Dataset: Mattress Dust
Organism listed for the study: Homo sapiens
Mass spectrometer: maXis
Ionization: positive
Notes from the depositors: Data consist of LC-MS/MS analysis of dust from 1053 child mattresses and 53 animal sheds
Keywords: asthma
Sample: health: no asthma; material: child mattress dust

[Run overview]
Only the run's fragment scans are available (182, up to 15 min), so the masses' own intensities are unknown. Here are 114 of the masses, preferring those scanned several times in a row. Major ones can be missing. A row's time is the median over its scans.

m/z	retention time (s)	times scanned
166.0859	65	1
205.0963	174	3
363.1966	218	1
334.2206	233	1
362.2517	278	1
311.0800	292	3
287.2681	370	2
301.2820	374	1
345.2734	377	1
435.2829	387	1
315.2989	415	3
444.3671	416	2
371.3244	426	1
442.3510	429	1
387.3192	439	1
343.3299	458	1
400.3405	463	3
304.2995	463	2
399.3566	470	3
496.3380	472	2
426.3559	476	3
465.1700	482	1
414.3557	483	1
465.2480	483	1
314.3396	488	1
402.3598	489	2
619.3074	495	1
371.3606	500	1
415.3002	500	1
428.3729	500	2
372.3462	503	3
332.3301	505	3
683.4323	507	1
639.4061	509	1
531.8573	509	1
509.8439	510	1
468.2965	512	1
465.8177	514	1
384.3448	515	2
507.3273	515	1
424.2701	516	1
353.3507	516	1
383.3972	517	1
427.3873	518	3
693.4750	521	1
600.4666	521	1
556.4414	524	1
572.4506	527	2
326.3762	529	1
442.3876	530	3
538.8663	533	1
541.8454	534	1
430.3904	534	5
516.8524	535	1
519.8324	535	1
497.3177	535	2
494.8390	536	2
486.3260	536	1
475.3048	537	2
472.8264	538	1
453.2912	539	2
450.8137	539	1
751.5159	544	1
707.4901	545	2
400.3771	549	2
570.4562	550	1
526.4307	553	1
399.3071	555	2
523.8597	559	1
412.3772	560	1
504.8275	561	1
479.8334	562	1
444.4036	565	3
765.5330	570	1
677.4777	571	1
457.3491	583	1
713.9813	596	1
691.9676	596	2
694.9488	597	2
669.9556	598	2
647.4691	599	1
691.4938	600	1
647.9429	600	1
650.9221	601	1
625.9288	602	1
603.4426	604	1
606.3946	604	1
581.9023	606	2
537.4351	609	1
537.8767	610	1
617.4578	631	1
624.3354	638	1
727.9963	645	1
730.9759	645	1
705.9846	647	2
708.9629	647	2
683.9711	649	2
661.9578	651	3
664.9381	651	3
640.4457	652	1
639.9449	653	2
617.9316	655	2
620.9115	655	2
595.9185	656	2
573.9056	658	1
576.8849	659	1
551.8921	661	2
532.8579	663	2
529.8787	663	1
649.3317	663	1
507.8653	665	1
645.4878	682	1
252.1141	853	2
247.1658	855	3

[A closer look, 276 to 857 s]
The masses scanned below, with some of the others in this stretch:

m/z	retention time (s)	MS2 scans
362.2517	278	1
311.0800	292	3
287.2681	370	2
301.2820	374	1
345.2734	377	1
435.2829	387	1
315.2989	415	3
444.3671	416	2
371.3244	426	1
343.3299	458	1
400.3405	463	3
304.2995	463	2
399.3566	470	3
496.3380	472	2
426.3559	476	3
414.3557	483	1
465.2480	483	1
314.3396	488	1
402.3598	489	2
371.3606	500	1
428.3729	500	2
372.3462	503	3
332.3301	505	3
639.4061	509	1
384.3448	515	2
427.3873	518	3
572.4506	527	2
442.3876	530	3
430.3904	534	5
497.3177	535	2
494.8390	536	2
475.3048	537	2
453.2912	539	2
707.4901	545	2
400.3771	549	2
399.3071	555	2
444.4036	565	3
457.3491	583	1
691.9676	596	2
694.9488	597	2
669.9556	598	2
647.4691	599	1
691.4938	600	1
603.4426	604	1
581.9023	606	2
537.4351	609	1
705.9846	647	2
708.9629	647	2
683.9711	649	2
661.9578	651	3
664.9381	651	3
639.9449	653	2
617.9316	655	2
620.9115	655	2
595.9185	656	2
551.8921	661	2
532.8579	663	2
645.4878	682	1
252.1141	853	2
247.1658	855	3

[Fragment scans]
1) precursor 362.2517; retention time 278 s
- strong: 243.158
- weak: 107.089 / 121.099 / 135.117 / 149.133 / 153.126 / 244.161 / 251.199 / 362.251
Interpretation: Best ion formula, uncertain: C18H36NO6+. This ion alone may not settle the call. Confidence 0.52.
Fragment ions:
- 135.117 C10H15+
- 153.126 C10H17O+
- 243.158 C13H23O4+
- 251.199 C16H27O2+
- 362.251 C18H36NO6+ (precursor)

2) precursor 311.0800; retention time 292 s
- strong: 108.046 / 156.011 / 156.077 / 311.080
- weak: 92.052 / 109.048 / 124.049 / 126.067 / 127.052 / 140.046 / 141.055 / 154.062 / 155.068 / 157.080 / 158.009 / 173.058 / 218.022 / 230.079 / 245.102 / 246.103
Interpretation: Likely Sulfadimethoxine, COc1cc(NS(=O)(=O)c2ccc(N)cc2)nc(OC)n1 (C12H14N4O4S, [M+H]+). Confidence 0.79. Likely class: Benzene and substituted derivatives.
Fragment ions:
- 92.052 C3H10NS+
- 127.052 C10H7+
- 141.055 C7H9O3+
- 154.062 C6H8N3O2+ (piece *Nc1cc(OC)nc(OC)n1)
- 156.011 C6H6NO2S+ (piece *S(=O)(=O)c1ccc(N)cc1)
- 156.077 C6H10N3O2+ (piece *Nc1cc(OC)nc(OC)n1)
- 245.102 C12H13N4O2+
- 311.080 C12H15N4O4S+ (precursor)
Candidates for C12H14N4O4S [M+H]+, with the chance of each:
- Sulfadimethoxine, COc1cc(NS(=O)(=O)c2ccc(N)cc2)nc(OC)n1, p=79%
- sulphamoprine, COc1cc(OC)nc(NS(=O)(=O)c2ccc(N)cc2)n1, p=9%
- Sulfadoxine, COc1ncnc(NS(=O)(=O)c2ccc(N)cc2)c1OC, p=5%
- other, p=7%

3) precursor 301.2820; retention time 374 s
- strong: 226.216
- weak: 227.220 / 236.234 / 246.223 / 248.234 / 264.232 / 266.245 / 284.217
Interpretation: Ion C17H37N2O2+, likely [M+H]+ of C17H36N2O2; structure open. Confidence 0.71.
Fragment ions:
- 226.216 C14H28NO+
- 266.245 C17H32NO+
Candidates for C17H36N2O2 [M+H]+, with the chance of each:
- N-[2-(2-hydroxypropylamino)ethyl]dodecanamide, CCCCCCCCCCCC(=O)NCCNCC(C)O, p=34%
- N-[2-(1-hydroxypropylamino)ethyl]dodecanamide, CCCCCCCCCCCC(=O)NCCNC(O)CC, p=4%
- other, p=62%

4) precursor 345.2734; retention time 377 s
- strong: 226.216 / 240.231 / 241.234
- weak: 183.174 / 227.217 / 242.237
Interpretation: Best ion formula, uncertain: C18H37N2O4+. Confidence 0.52.
Fragment ions:
- 183.174 C12H23O+
- 226.216 C14H28NO+
- 240.231 C15H30NO+

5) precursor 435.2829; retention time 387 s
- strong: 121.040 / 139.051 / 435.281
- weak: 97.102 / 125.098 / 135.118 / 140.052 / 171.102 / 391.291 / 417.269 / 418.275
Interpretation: Ion C24H39N2O5+, likely [M+H]+ of C24H38N2O5; structure open. Confidence 0.86.
Fragment ions:
- 97.102 C7H13+
- 121.040 C6H5N2O+
- 125.098 C8H13O+
- 135.118 C10H15+
- 139.051 C6H7N2O2+
- 171.102 C9H15O3+
- 391.291 C23H39N2O3+
- 435.281 C24H39N2O5+ (precursor)

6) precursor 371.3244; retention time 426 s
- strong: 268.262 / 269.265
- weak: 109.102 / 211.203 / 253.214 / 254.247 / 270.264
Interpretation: Best ion formula, uncertain: C21H43N2O3+. Confidence 0.73.
Fragment ions:
- 211.203 C14H27O+
- 253.214 C16H29O2+
- 254.247 C16H32NO+
- 268.262 C17H34NO+

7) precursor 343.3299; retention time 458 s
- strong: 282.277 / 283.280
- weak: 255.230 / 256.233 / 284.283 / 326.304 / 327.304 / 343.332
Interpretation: Ion C20H43N2O2+, likely [M+H]+ of C20H42N2O2; structure open. Confidence 0.99.
Fragment ions:
- 255.230 C16H31O2+
- 282.277 C18H36NO+
- 326.304 C20H40NO2+
- 343.332 C20H43N2O2+ (precursor)

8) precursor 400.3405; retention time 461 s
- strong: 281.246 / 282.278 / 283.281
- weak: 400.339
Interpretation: Composition C23H46NO4+; not identified further. This scan alone may not settle the call. Confidence 0.95.
Fragment ions:
- 281.246 C18H33O2+
- 282.278 C18H36NO+
- 400.339 C23H46NO4+ (precursor)

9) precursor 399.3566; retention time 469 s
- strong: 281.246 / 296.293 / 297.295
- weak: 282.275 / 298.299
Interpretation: [M+H]+ of C23H46N2O3; probably pendecamaine, CCCCCCCCCCCCCCCC(=O)NCCC[N+](C)(C)CC(=O)[O-] or a near isomer. Confidence 0.80. Likely class: Carboxylic acids and derivatives.
Fragment ions:
- 281.246 C18H33O2+
- 296.293 C19H38NO+

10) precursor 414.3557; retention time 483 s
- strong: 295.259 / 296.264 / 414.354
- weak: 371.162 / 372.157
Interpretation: Best ion formula, uncertain: C24H48NO4+. Confidence 0.89. Likely class: Fatty Acyls. This scan alone may not settle the call.
Fragment ions:
- 295.259 C19H35O2+
- 414.354 C24H48NO4+ (precursor)

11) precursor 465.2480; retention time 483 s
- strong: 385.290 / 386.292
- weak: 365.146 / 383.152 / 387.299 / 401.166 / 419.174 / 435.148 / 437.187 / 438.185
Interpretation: [M+Na]+ of C20H42O8S; a weak lead is CCCCCCCCCCCCOCCOCCOCCOCCOS(=O)(=O)O or something close to it. Confidence 0.66.
Fragment ions:
- 385.290 C20H42NaO5+

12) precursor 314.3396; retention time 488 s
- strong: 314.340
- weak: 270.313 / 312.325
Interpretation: Best ion formula, uncertain: C20H44NO+.

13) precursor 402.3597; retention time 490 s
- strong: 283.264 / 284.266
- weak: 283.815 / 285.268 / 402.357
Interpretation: [M]+ of C23H48NO4; probably 2-hexadecanoyloxyethyl-bis(2-hydroxyethyl)-methylazanium, CCCCCCCCCCCCCCCC(=O)OCC[N+](C)(CCO)CCO or a near isomer. Confidence 0.70.
Fragment ions:
- 283.264 C18H35O2+
- 402.357 C23H48NO4+ (precursor)

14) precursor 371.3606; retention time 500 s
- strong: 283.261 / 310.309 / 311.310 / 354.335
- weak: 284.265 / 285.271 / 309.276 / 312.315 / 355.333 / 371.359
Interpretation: Ion C22H47N2O2+, likely [M+H]+ of C22H46N2O2; structure open. Confidence 0.98.
Fragment ions:
- 283.261 C18H35O2+
- 310.309 C20H40NO+
- 354.335 C22H44NO2+
- 371.359 C22H47N2O2+ (precursor)

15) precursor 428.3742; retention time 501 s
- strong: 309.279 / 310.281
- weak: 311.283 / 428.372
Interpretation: [M]+ of C25H50NO4; a weak lead is CCCCCCCCC=CCCCCCCCC(=O)OCC[N+](C)(CCO)CCO or something close to it. Confidence 0.59.
Fragment ions:
- 309.279 C20H37O2+
- 428.372 C25H50NO4+ (precursor)

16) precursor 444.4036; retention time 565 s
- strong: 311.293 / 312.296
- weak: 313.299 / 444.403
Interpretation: Best ion formula, uncertain: C26H54NO4+. Confidence 0.68.
Fragment ions:
- 311.293 C20H39O2+
- 444.403 C26H54NO4+ (precursor)
Candidates for C26H54NO4 [M]+, with the chance of each:
- CCCCCCCCCCCCCCCCCC(=O)OCC[N+](C)(C)CCOCCO (in silico), p=11%
- other, p=89%

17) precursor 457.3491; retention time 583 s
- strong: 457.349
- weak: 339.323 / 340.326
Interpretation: Best ion formula, uncertain: C24H50NaO6+. This ion alone may not settle the call. Confidence 0.73.
Fragment ions:
- 339.323 C22H43O2+
- 457.349 C24H50NaO6+ (precursor)

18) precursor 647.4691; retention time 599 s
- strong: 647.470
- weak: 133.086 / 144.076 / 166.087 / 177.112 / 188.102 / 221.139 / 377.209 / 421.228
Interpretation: Ion C33H68NaO10+, likely [M+Na]+ of C33H68O10; structure open. Confidence 0.76.
Fragment ions:
- 221.139 C10H21O5+
- 647.470 C33H68NaO10+ (precursor)
Candidates for C33H68O10 [M+Na]+, with the chance of each:
- CCCCCCCCCCCCCCCOCCOCCOCCOCCOCCOCCOCCOCCOCCO, p=39%
- CCCCCCCCCCCCCOCCOCCOCCOCCOCCOCCOCCOCCOCCOCC, p=12%
- CCCCCCCCCCCCOCC(C)OCC(C)OCC(C)OCCOCCOCCOCCOCCOCCO, p=5%
- other, p=44%

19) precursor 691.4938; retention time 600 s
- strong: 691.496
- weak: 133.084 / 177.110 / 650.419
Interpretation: Best ion formula, uncertain: C35H72NaO11+. This ion alone may not settle the call.

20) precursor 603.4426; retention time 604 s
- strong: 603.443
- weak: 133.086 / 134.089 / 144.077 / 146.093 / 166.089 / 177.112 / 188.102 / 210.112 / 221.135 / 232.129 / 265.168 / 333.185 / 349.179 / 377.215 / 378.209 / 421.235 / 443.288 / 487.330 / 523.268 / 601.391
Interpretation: Ion C31H64NaO9+, likely [M+Na]+ of C31H64O9; structure open. This scan alone may not settle the call. Confidence 0.77.
Fragment ions:
- 221.135 C17H17+
- 333.185 C14H30NaO7+
- 377.215 C16H34NaO8+
- 603.443 C31H64NaO9+ (precursor)
Candidates for C31H64O9 [M+Na]+, with the chance of each:
- CCCCCCCCCCCCCOCCOCCOCCOCCOCCOCCOCCOCCOCC, p=12%
- CCCCCCCCCCCCCCCOCCOCCOCCOCCOCCOCCOCCOCCO, p=4%
- CCCCCCCCCCCCOCC(C)OCC(C)OCC(C)OCCOCCOCCOCCOCCO, p=3%
- other, p=81%

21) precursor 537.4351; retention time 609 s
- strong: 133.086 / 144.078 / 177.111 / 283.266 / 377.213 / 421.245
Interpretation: Best ion formula, uncertain: C29H61O8+. This scan alone may not settle the call. Confidence 0.73.
Fragment ions:
- 283.266 C18H35O2+
Candidates for C29H60O8 [M+H]+, with the chance of each:
- CCCCCCCCCCCCCCCOCCOCCOCCOCCOCCOCCOCCO, p=28%
- other, p=72%

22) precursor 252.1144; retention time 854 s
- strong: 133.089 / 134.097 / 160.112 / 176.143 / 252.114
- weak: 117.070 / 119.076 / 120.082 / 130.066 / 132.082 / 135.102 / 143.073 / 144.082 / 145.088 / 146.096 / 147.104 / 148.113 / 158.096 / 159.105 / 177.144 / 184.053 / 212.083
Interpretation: Candidate ion formulas, none certain: C14H19ClNO+, score 0.39. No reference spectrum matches.

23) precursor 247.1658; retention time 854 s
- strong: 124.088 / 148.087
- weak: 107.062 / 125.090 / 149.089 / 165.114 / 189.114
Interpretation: Best ion formula, uncertain: C12H19N6+. Confidence 0.74.
Fragment ions:
- 107.062 C6H7N2+
- 124.088 C6H10N3+
- 148.087 C8H10N3+
- 165.114 C8H13N4+
- 189.114 C10H13N4+

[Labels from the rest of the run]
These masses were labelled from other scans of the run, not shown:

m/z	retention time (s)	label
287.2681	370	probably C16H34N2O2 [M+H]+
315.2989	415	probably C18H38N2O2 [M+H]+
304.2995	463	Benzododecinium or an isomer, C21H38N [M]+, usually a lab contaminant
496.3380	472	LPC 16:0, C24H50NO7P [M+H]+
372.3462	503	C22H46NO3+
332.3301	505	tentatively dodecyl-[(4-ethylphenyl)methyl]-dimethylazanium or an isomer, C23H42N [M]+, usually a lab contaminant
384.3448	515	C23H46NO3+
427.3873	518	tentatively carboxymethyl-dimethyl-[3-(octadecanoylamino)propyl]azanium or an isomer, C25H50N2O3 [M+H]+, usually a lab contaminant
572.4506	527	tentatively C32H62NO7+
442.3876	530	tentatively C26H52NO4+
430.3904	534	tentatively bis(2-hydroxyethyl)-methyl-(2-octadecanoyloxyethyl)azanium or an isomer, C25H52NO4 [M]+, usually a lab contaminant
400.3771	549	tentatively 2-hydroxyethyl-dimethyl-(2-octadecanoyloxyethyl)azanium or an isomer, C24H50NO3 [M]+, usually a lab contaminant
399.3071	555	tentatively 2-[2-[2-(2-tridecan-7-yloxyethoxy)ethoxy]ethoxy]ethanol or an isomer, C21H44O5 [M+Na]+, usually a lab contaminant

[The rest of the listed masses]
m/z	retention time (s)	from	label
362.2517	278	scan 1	tentatively C18H36NO6+
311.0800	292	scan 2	likely Sulfadimethoxine, C12H14N4O4S [M+H]+, often an added standard
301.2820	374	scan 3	probably C17H36N2O2 [M+H]+
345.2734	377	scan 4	tentatively C18H37N2O4+
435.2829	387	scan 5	probably C24H38N2O5 [M+H]+
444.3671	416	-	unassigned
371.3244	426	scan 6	tentatively C21H43N2O3+
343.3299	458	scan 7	probably C20H42N2O2 [M+H]+
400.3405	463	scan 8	probably C23H46NO4+
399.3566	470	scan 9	likely pendecamaine or an isomer, C23H46N2O3 [M+H]+, usually a lab contaminant
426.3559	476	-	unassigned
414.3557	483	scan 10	tentatively C24H48NO4+
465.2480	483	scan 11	tentatively CCCCCCCCCCCCOCCOCCOCCOCCOS(=O)(=O)O or an isomer, C20H42O8S [M+Na]+, usually a lab contaminant
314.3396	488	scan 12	tentatively C20H44NO+
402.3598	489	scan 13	likely 2-hexadecanoyloxyethyl-bis(2-hydroxyethyl)-methylazanium or an isomer, C23H48NO4 [M]+, usually a lab contaminant
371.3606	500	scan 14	probably C22H46N2O2 [M+H]+
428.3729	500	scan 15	tentatively CCCCCCCCC=CCCCCCCCC(=O)OCC[N+](C)(CCO)CCO or an isomer, C25H50NO4 [M]+, usually a lab contaminant
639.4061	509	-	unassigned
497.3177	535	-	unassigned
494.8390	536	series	likely an ethoxylated polymer, in a series with steps of C2H4O
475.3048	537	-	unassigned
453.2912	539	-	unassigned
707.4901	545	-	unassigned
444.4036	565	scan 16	tentatively C26H54NO4+
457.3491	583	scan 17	tentatively C24H50NaO6+
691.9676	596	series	likely an ethoxylated polymer, in a series with steps of C2H4O
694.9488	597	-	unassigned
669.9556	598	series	likely an ethoxylated polymer, in a series with steps of C2H4O
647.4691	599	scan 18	probably C33H68O10 [M+Na]+
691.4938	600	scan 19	tentatively C35H72NaO11+
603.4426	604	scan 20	probably C31H64O9 [M+Na]+
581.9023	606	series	likely an ethoxylated polymer, in a series with steps of C2H4O
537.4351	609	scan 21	tentatively C29H61O8+
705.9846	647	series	likely an ethoxylated polymer, in a series with steps of C2H4O
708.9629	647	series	likely an ethoxylated polymer, in a series with steps of C2H4O
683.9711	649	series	likely an ethoxylated polymer, in a series with steps of C2H4O
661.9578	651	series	likely an ethoxylated polymer, in a series with steps of C2H4O
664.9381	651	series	likely an ethoxylated polymer, in a series with steps of C2H4O
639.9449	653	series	likely an ethoxylated polymer, in a series with steps of C2H4O
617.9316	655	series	likely an ethoxylated polymer, in a series with steps of C2H4O
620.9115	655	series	likely an ethoxylated polymer, in a series with steps of C2H4O
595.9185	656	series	likely an ethoxylated polymer, in a series with steps of C2H4O
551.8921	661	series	likely an ethoxylated polymer, in a series with steps of C2H4O
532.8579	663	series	likely an ethoxylated polymer, in a series with steps of C2H4O
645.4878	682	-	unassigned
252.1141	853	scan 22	unassigned
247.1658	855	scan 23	tentatively C12H19N6+